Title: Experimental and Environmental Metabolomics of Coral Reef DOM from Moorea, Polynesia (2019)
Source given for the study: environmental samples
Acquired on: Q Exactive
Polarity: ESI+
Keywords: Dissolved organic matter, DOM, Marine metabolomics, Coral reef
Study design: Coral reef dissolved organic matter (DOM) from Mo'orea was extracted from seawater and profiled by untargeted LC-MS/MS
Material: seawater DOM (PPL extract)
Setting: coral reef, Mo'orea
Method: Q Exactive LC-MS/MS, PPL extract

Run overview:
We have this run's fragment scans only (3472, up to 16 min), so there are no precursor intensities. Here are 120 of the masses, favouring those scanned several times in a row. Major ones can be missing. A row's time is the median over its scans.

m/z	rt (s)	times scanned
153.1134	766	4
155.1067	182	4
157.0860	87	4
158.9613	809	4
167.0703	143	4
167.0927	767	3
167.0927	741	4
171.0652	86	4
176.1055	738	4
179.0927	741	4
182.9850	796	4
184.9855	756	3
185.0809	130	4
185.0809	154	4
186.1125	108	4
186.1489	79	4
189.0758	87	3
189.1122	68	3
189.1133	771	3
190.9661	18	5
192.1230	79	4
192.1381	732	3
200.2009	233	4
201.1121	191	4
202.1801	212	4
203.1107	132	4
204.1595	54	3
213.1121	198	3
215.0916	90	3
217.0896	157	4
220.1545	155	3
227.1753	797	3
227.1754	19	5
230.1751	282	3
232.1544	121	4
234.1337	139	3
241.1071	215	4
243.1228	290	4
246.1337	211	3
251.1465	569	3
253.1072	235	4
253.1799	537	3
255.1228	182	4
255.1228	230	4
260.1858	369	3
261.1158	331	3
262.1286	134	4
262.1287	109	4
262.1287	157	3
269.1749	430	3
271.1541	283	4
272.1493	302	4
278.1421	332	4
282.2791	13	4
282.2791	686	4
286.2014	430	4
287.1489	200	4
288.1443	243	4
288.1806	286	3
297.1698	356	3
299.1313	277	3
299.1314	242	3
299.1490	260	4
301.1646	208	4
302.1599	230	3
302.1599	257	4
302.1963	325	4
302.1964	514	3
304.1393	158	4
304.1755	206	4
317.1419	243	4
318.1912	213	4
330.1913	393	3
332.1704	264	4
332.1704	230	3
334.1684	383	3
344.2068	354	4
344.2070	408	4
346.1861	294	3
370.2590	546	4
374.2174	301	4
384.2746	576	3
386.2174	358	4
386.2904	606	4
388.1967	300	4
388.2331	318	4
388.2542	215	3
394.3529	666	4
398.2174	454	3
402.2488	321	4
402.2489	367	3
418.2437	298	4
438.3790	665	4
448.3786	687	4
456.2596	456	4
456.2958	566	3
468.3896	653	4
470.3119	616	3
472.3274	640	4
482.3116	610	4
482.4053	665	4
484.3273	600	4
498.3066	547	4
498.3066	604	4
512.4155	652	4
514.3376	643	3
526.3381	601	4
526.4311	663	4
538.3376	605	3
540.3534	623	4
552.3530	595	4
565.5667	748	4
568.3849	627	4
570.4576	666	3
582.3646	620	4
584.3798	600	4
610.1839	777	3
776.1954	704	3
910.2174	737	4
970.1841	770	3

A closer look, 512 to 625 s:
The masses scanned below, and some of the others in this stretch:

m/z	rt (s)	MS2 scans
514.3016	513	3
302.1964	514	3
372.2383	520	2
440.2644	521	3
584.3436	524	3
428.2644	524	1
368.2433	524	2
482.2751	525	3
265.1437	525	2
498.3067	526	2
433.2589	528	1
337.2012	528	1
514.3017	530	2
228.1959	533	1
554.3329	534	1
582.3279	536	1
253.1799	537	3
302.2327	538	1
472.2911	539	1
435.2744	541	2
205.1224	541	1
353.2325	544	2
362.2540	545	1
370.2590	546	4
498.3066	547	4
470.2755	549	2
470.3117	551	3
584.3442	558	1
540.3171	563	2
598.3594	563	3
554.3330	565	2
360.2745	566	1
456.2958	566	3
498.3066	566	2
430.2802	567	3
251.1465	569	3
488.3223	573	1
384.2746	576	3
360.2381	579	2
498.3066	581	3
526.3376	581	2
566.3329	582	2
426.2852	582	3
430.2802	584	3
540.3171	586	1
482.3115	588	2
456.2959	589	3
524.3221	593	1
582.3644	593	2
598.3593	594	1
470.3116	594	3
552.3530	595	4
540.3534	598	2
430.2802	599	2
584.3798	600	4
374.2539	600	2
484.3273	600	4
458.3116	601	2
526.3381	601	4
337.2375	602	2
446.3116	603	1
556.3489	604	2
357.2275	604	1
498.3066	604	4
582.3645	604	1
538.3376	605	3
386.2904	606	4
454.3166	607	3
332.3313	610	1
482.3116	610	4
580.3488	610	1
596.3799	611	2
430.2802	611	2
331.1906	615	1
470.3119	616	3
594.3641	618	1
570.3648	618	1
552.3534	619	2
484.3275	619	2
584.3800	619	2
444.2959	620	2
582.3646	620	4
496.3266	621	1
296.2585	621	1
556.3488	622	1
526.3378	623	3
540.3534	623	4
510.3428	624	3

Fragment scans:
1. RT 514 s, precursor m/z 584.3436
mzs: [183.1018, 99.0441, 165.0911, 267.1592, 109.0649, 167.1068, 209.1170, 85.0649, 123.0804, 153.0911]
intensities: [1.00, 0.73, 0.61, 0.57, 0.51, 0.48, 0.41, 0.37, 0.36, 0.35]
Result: Best ion formula, uncertain: C30H50NO10+. This ion alone may not settle the call. (p = 0.73).
Peaks: m/z 267.1592 C15H23O4+ | m/z 209.1170 C12H17O3+ | m/z 109.0649 C7H9O+ | m/z 99.0441 C5H7O2+ | m/z 85.0649 C5H9O+

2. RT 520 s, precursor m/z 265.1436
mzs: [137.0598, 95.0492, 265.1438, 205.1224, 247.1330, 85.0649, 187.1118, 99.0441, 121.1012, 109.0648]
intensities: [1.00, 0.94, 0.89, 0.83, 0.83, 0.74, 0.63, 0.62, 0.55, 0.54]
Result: Composition C15H21O4+; not identified further. (p = 1.00).
Peaks: m/z 265.1438 C15H21O4+ (precursor) | m/z 247.1330 C15H19O3+ loss of H2O | m/z 205.1224 C13H17O2+ loss of C2H4O2 | m/z 187.1118 C13H15O+ loss of C2H6O3 | m/z 137.0598 C8H9O2+ loss of C7H12O2 | m/z 109.0648 C7H9O+ loss of C8H12O3 | m/z 99.0441 C5H7O2+ loss of C10H14O2 | m/z 95.0492 C6H7O+ loss of C9H14O3 | m/z 85.0649 C5H9O+ loss of C10H12O3

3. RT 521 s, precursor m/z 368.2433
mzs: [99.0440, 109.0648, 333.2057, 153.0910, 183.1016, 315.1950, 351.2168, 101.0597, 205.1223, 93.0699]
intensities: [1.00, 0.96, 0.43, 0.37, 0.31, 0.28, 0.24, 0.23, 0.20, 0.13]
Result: C20H34NO5+; most likely C20H30O5 as [M+NH4]+. No structure assigned. (p = 0.99).
Peaks: m/z 351.2168 C20H31O5+ loss of NH3 | m/z 333.2057 C20H29O4+ loss of H2O + NH3 | m/z 315.1950 C20H27O3+ loss of 2 H2O + NH3 | m/z 205.1223 C13H17O2+ loss of C7H17NO3 | m/z 109.0648 C7H9O+ | m/z 101.0597 C5H9O2+ | m/z 99.0440 C5H7O2+ | m/z 93.0699 C7H9+

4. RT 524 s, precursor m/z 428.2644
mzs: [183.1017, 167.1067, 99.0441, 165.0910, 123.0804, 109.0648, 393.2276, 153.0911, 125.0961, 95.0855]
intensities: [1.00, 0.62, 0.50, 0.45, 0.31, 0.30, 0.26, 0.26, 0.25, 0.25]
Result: Composition C22H38NO7+; not identified further. (p = 0.99).
Peaks: m/z 393.2276 C22H33O6+ loss of H2O + NH3 | m/z 109.0648 C7H9O+ | m/z 99.0441 C5H7O2+ | m/z 95.0855 C7H11+

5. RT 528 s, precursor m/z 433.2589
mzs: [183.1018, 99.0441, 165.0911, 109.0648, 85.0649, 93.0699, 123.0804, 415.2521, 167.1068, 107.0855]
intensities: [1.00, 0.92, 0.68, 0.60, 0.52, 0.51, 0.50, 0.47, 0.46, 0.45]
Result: Composition C25H37O6+; not identified further. (p = 0.91).
Peaks: m/z 109.0648 C7H9O+ | m/z 107.0855 C8H11+ | m/z 99.0441 C5H7O2+ | m/z 93.0699 C7H9+ | m/z 85.0649 C5H9O+

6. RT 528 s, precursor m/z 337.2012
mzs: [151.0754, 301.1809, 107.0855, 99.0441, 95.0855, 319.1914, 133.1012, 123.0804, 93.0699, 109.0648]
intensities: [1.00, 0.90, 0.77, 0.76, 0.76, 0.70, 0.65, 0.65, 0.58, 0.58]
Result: Composition C19H29O5+; not identified further. A better scan would help confirm this. (p = 0.97).
Peaks: m/z 319.1914 C19H27O4+ loss of H2O | m/z 301.1809 C19H25O3+ loss of 2 H2O | m/z 109.0648 C7H9O+ | m/z 107.0855 C8H11+ | m/z 99.0441 C5H7O2+ | m/z 95.0855 C7H11+ | m/z 93.0699 C7H9+

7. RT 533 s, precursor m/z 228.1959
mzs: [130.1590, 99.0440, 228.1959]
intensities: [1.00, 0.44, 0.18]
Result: C13H26NO2+; most likely C13H25NO2 as [M+H]+. No structure assigned. (p = 0.90).
Possible structures for C13H25NO2 [M+H]+ (probability): N-octyl-4-oxopentanamide, CCCCCCCCNC(=O)CCC(C)=O, p=35% | other, p=65%
Peaks: m/z 228.1959 C13H26NO2+ (precursor) | m/z 130.1590 C8H20N+ loss of C5H6O2 | m/z 99.0440 C5H7O2+ loss of C8H19N

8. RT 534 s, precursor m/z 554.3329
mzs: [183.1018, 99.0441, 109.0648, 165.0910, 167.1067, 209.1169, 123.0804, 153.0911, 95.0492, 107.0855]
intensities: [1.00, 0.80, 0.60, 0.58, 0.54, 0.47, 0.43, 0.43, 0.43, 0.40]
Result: C29H48NO9+; most likely C29H44O9 as [M+NH4]+. No structure assigned. (p = 0.84).
Peaks: m/z 209.1169 C12H17O3+ | m/z 109.0648 C7H9O+ | m/z 107.0855 C8H11+ | m/z 99.0441 C5H7O2+ | m/z 95.0492 C6H7O+

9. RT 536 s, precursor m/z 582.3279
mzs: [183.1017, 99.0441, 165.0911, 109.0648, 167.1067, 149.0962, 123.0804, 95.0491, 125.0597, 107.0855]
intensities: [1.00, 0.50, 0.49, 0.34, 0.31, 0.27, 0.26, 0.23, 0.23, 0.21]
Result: C30H48NO10+; most likely C30H44O10 as [M+NH4]+. No structure assigned. (p = 0.95).
Peaks: m/z 109.0648 C7H9O+ | m/z 107.0855 C8H11+ | m/z 99.0441 C5H7O2+ | m/z 95.0491 C6H7O+

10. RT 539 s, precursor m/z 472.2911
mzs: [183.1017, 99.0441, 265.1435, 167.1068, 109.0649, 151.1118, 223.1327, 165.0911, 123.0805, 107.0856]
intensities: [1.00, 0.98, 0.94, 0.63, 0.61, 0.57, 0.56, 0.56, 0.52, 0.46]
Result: C24H42NO8+; most likely C24H38O8 as [M+NH4]+. No structure assigned. (p = 0.95).
Peaks: m/z 265.1435 C15H21O4+ | m/z 223.1327 C13H19O3+ | m/z 151.1118 C10H15O+ | m/z 109.0649 C7H9O+ | m/z 107.0856 C8H11+ | m/z 99.0441 C5H7O2+

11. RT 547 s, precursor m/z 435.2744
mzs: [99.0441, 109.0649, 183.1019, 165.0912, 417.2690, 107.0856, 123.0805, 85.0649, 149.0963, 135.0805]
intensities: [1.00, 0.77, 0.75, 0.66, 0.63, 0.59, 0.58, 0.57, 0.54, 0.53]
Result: Composition C25H39O6+; not identified further. (p = 0.99).
Peaks: m/z 109.0649 C7H9O+ | m/z 107.0856 C8H11+ | m/z 99.0441 C5H7O2+ | m/z 85.0649 C5H9O+

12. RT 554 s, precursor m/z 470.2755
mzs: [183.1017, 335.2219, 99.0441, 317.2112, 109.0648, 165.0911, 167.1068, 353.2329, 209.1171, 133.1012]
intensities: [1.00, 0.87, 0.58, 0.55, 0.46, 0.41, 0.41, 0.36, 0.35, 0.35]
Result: C24H40NO8+; most likely C24H36O8 as [M+NH4]+. No structure assigned. (p = 0.76).
Peaks: m/z 353.2329 C20H33O5+ loss of C4H7NO3 | m/z 335.2219 C20H31O4+ loss of C4H9NO4 | m/z 317.2112 C20H29O3+ loss of C4H11NO5 | m/z 209.1171 C12H17O3+ | m/z 109.0648 C7H9O+ | m/z 99.0441 C5H7O2+

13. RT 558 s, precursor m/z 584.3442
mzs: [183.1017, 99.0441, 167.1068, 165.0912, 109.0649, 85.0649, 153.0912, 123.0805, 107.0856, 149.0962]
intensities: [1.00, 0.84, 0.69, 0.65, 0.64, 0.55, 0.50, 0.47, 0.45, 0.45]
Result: Small ions: 109.0649 C7H9O+, 107.0856 C8H11+, 99.0441 C5H7O2+, 85.0649 C5H9O+. Formula candidates: C30H50NO10+ 0.28. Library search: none.

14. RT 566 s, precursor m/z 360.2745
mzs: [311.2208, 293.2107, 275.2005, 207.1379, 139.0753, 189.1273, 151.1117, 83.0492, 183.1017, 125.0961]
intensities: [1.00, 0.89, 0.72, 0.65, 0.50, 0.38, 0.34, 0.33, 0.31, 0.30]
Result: C19H38NO5+; most likely C19H34O5 as [M+NH4]+. No structure assigned. (p = 0.95).
Peaks: m/z 293.2107 C18H29O3+ | m/z 275.2005 C18H27O2+ | m/z 189.1273 C13H17O+ | m/z 151.1117 C10H15O+ | m/z 83.0492 C5H7O+

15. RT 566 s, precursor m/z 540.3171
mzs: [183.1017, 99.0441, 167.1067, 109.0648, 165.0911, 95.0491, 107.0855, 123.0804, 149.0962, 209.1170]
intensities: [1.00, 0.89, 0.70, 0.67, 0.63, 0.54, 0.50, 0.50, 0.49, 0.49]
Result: C28H46NO9+; most likely C28H42O9 as [M+NH4]+. No structure assigned. (p = 0.94).
Peaks: m/z 209.1170 C12H17O3+ | m/z 109.0648 C7H9O+ | m/z 107.0855 C8H11+ | m/z 99.0441 C5H7O2+ | m/z 95.0491 C6H7O+

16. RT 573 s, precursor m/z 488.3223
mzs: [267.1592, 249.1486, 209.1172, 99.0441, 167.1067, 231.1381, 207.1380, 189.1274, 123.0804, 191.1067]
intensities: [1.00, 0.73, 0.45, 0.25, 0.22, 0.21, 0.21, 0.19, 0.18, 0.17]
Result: C25H46NO8+; most likely C25H42O8 as [M+NH4]+. No structure assigned. (p = 0.93).
Peaks: m/z 267.1592 C15H23O4+ | m/z 249.1486 C15H21O3+ | m/z 231.1381 C15H19O2+ | m/z 209.1172 C12H17O3+ | m/z 207.1380 C13H19O2+ | m/z 191.1067 C12H15O2+ | m/z 189.1274 C13H17O+ | m/z 99.0441 C5H7O2+

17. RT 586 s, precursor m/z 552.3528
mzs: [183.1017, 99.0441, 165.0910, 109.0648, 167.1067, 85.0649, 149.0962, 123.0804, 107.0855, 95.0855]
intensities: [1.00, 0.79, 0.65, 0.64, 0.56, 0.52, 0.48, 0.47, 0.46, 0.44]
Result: Composition C30H50NO8+; not identified further. (p = 1.00).
Peaks: m/z 109.0648 C7H9O+ | m/z 107.0855 C8H11+ | m/z 99.0441 C5H7O2+ | m/z 95.0855 C7H11+ | m/z 85.0649 C5H9O+

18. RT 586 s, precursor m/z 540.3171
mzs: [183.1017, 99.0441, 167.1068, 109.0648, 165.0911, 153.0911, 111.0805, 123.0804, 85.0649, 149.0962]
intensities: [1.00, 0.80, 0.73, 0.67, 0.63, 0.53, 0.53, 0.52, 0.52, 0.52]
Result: C28H46NO9+; most likely C28H42O9 as [M+NH4]+. No structure assigned. (p = 0.94).
Peaks: m/z 111.0805 C7H11O+ | m/z 109.0648 C7H9O+ | m/z 99.0441 C5H7O2+ | m/z 85.0649 C5H9O+

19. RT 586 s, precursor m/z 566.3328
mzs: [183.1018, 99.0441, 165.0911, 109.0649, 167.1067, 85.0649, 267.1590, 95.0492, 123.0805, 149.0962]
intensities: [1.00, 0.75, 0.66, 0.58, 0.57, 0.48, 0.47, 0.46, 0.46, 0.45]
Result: C30H48NO9+; most likely C30H44O9 as [M+NH4]+. No structure assigned. (p = 0.98).
Peaks: m/z 267.1590 C15H23O4+ | m/z 109.0649 C7H9O+ | m/z 99.0441 C5H7O2+ | m/z 95.0492 C6H7O+ | m/z 85.0649 C5H9O+

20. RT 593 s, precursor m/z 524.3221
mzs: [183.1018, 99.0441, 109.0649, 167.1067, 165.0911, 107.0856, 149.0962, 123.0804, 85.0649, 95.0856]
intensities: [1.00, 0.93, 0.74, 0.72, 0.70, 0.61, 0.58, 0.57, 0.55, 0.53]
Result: C28H46NO8+; most likely C28H42O8 as [M+NH4]+. No structure assigned. (p = 0.99).
Peaks: m/z 109.0649 C7H9O+ | m/z 107.0856 C8H11+ | m/z 99.0441 C5H7O2+ | m/z 95.0856 C7H11+ | m/z 85.0649 C5H9O+

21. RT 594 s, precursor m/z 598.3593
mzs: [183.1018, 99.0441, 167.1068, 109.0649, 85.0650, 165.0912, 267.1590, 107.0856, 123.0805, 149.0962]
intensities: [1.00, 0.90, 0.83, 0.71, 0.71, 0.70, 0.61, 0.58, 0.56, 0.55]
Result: Formula candidates: C31H52NO10+ 0.76. Top candidate: [M+NH4]+ of C31H48O10. If C31H52NO10+: peaks explained: 267.1590 C15H23O4+, 109.0649 C7H9O+, 107.0856 C8H11+, 99.0441 C5H7O2+, 85.0650 C5H9O+. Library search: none.

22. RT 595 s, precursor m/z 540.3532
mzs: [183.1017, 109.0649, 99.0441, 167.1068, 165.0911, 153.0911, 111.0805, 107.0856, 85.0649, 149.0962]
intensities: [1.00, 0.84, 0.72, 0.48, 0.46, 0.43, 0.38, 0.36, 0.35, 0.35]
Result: C29H50NO8+; most likely C29H46O8 as [M+NH4]+. No structure assigned. (p = 0.90).
Peaks: m/z 111.0805 C7H11O+ | m/z 109.0649 C7H9O+ | m/z 107.0856 C8H11+ | m/z 99.0441 C5H7O2+ | m/z 85.0649 C5H9O+

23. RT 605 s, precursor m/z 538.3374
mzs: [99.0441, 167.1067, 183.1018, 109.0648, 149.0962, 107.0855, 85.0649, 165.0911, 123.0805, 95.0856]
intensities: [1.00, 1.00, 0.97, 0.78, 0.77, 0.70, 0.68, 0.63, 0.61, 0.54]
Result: C29H48NO8+; most likely C29H44O8 as [M+NH4]+. No structure assigned. (p = 0.94).
Peaks: m/z 109.0648 C7H9O+ | m/z 107.0855 C8H11+ | m/z 99.0441 C5H7O2+ | m/z 95.0856 C7H11+ | m/z 85.0649 C5H9O+

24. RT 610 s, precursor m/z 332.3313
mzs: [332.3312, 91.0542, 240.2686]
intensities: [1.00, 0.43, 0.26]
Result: Benzyl-dimethyl-tetradecylammonium, CCCCCCCCCCCCCC[N+](C)(C)Cc1ccccc1 or a close isomer (C23H42N, [M]+). (p = 0.99).
Peaks: m/z 332.3312 C23H42N+ (precursor) | m/z 240.2686 C16H34N+ loss of C7H8 | m/z 91.0542 C7H7+

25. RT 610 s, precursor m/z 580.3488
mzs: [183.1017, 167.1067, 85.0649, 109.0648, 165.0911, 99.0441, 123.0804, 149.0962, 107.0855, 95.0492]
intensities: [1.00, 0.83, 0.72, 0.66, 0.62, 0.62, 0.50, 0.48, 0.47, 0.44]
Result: Best ion formula, uncertain: C31H50NO9+. (p = 0.81).
Peaks: m/z 109.0648 C7H9O+ | m/z 107.0855 C8H11+ | m/z 99.0441 C5H7O2+ | m/z 95.0492 C6H7O+ | m/z 85.0649 C5H9O+

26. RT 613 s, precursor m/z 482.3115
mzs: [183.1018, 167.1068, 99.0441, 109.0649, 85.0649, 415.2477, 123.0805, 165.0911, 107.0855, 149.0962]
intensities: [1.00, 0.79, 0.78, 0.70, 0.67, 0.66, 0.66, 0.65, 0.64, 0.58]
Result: C26H44NO7+; most likely C26H40O7 as [M+NH4]+. No structure assigned. (p = 0.92).
Peaks: m/z 415.2477 C25H35O5+ | m/z 109.0649 C7H9O+ | m/z 107.0855 C8H11+ | m/z 99.0441 C5H7O2+ | m/z 85.0649 C5H9O+

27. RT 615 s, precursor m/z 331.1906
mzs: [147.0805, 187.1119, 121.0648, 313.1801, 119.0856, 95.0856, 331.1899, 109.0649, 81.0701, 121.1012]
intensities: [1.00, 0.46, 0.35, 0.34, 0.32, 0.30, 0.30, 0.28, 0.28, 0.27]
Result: Composition C20H27O4+; not identified further. (p = 1.00).
Peaks: m/z 331.1899 C20H27O4+ (precursor) | m/z 313.1801 C20H25O3+ loss of H2O | m/z 187.1119 C13H15O+ loss of C7H12O3 | m/z 147.0805 C10H11O+ loss of C10H16O3 | m/z 119.0856 C9H11+ | m/z 109.0649 C7H9O+ | m/z 95.0856 C7H11+ | m/z 81.0701 C6H9+

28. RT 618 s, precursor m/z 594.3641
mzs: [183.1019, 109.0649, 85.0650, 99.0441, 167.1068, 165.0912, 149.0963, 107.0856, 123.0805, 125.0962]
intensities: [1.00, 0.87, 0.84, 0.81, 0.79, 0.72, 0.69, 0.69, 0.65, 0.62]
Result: C32H52NO9+; most likely C32H48O9 as [M+NH4]+. No structure assigned. (p = 0.94).
Peaks: m/z 109.0649 C7H9O+ | m/z 107.0856 C8H11+ | m/z 99.0441 C5H7O2+ | m/z 85.0650 C5H9O+

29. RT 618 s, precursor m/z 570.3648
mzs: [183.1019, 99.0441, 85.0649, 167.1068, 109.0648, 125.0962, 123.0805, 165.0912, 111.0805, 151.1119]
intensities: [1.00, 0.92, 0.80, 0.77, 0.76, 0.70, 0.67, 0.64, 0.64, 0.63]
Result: Best ion formula, uncertain: C30H52NO9+. This ion alone may not settle the call. (p = 0.64).
Peaks: m/z 151.1119 C10H15O+ | m/z 111.0805 C7H11O+ | m/z 109.0648 C7H9O+ | m/z 99.0441 C5H7O2+ | m/z 85.0649 C5H9O+

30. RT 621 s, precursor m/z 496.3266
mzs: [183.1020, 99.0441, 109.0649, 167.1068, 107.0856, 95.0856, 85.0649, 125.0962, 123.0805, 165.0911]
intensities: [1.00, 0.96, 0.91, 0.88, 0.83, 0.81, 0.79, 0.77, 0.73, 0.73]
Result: C27H46NO7+; most likely C27H42O7 as [M+NH4]+. No structure assigned. (p = 0.93).
Peaks: m/z 109.0649 C7H9O+ | m/z 107.0856 C8H11+ | m/z 99.0441 C5H7O2+ | m/z 95.0856 C7H11+ | m/z 85.0649 C5H9O+

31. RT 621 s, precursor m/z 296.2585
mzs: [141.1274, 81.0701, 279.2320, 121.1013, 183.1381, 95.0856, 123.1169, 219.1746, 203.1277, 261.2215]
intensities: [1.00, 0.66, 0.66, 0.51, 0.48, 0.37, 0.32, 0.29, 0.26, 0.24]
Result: Composition C18H34NO2+; not identified further. (p = 1.00).
Peaks: m/z 279.2320 C18H31O2+ loss of NH3 | m/z 261.2215 C18H29O+ loss of H2O + NH3 | m/z 219.1746 C15H23O+ | m/z 183.1381 C11H19O2+ loss of C7H15N | m/z 141.1274 C9H17O+ loss of C9H17NO | m/z 123.1169 C9H15+ loss of C9H19NO2 | m/z 95.0856 C7H11+ | m/z 81.0701 C6H9+

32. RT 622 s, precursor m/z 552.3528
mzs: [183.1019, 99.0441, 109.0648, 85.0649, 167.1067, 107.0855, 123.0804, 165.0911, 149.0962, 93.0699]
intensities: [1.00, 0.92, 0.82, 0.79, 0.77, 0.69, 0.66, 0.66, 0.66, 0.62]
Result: C30H50NO8+; most likely C30H46O8 as [M+NH4]+. No structure assigned. (p = 0.99).
Peaks: m/z 109.0648 C7H9O+ | m/z 107.0855 C8H11+ | m/z 99.0441 C5H7O2+ | m/z 93.0699 C7H9+ | m/z 85.0649 C5H9O+

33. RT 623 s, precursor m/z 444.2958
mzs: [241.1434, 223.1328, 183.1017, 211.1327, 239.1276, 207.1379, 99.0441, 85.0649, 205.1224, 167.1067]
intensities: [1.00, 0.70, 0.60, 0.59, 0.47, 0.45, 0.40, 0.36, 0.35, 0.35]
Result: Composition C23H42NO7+; not identified further. (p = 0.97).
Peaks: m/z 241.1434 C13H21O4+ | m/z 239.1276 C13H19O4+ | m/z 223.1328 C13H19O3+ | m/z 211.1327 C12H19O3+ | m/z 207.1379 C13H19O2+ | m/z 205.1224 C13H17O2+ | m/z 99.0441 C5H7O2+ | m/z 85.0649 C5H9O+

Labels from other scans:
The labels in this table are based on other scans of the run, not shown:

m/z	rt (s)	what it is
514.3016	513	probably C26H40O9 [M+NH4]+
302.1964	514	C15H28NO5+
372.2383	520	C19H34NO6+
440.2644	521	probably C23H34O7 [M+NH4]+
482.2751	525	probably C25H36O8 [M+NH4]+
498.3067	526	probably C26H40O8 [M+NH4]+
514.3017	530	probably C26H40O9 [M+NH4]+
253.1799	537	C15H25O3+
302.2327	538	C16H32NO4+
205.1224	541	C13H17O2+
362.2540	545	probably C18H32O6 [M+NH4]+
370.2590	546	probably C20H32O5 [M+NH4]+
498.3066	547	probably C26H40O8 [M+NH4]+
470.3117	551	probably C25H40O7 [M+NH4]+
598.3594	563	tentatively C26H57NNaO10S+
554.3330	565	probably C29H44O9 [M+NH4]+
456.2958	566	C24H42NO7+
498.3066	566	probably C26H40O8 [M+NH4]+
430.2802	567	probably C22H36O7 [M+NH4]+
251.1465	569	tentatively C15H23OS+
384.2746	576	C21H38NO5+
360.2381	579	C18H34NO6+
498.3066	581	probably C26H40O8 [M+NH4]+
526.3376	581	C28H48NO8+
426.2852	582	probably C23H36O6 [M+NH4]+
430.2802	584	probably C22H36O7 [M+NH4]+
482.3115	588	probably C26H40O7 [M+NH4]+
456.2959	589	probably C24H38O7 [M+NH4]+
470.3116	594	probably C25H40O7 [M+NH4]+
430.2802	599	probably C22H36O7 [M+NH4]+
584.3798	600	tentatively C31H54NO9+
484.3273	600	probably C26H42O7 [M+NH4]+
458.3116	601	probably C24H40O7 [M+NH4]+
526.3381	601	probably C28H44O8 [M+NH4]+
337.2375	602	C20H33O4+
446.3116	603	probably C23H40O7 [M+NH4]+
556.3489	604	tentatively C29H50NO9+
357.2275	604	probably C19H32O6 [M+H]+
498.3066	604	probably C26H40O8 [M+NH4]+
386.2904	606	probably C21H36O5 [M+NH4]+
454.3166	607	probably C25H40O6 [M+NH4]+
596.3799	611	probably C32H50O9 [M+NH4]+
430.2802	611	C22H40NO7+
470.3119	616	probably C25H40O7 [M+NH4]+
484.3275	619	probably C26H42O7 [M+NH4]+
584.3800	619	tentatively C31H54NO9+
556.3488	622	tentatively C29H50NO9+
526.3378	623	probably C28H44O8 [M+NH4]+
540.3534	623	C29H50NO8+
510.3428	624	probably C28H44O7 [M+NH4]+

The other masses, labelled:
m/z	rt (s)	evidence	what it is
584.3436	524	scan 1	tentatively C30H50NO10+
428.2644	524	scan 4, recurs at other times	C22H38NO7+ (perhaps background, or a peak's tail)
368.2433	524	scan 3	probably C20H30O5 [M+NH4]+
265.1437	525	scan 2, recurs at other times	C15H21O4+ (perhaps background, or a peak's tail)
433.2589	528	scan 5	C25H37O6+
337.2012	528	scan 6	probably C19H29O5+
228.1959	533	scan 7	probably C13H25NO2 [M+H]+
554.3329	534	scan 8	probably C29H44O9 [M+NH4]+
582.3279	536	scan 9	probably C30H44O10 [M+NH4]+
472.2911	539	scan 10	probably C24H38O8 [M+NH4]+
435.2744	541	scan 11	C25H39O6+
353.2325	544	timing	probably [M+H]+ of the molecule that gives 370.2590 (C20H32O5)
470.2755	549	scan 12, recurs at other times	probably C24H36O8 [M+NH4]+ (perhaps background, or a peak's tail)
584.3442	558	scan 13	unknown
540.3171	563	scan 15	probably C28H42O9 [M+NH4]+
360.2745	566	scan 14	probably C19H34O5 [M+NH4]+
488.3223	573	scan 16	probably C25H42O8 [M+NH4]+
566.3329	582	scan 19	probably C30H44O9 [M+NH4]+
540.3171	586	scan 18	probably C28H42O9 [M+NH4]+
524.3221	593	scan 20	probably C28H42O8 [M+NH4]+
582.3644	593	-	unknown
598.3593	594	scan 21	unknown
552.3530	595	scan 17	C30H50NO8+
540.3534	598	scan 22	probably C29H46O8 [M+NH4]+
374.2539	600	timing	probably [M+NH4]+ of the molecule that gives 357.2275 (C19H32O6)
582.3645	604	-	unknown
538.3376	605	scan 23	probably C29H44O8 [M+NH4]+
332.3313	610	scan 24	Benzyl-dimethyl-tetradecylammonium or an isomer, C23H42N [M]+, usually a lab contaminant
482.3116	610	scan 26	probably C26H40O7 [M+NH4]+
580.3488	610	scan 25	tentatively C31H50NO9+
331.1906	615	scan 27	C20H27O4+
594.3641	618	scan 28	probably C32H48O9 [M+NH4]+
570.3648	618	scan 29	tentatively C30H52NO9+
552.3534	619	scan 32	probably C30H46O8 [M+NH4]+
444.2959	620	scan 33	C23H42NO7+
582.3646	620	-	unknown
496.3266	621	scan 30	probably C27H42O7 [M+NH4]+
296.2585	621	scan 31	C18H34NO2+

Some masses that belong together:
- At 546 s, 2 masses probably come from one molecule, C20H32O5: 370.2590 [M+NH4]+ and 353.2325 [M+H]+.
- At 604 s, 2 masses probably come from one molecule, C19H32O6: 357.2275 [M+H]+ and 374.2539 [M+NH4]+.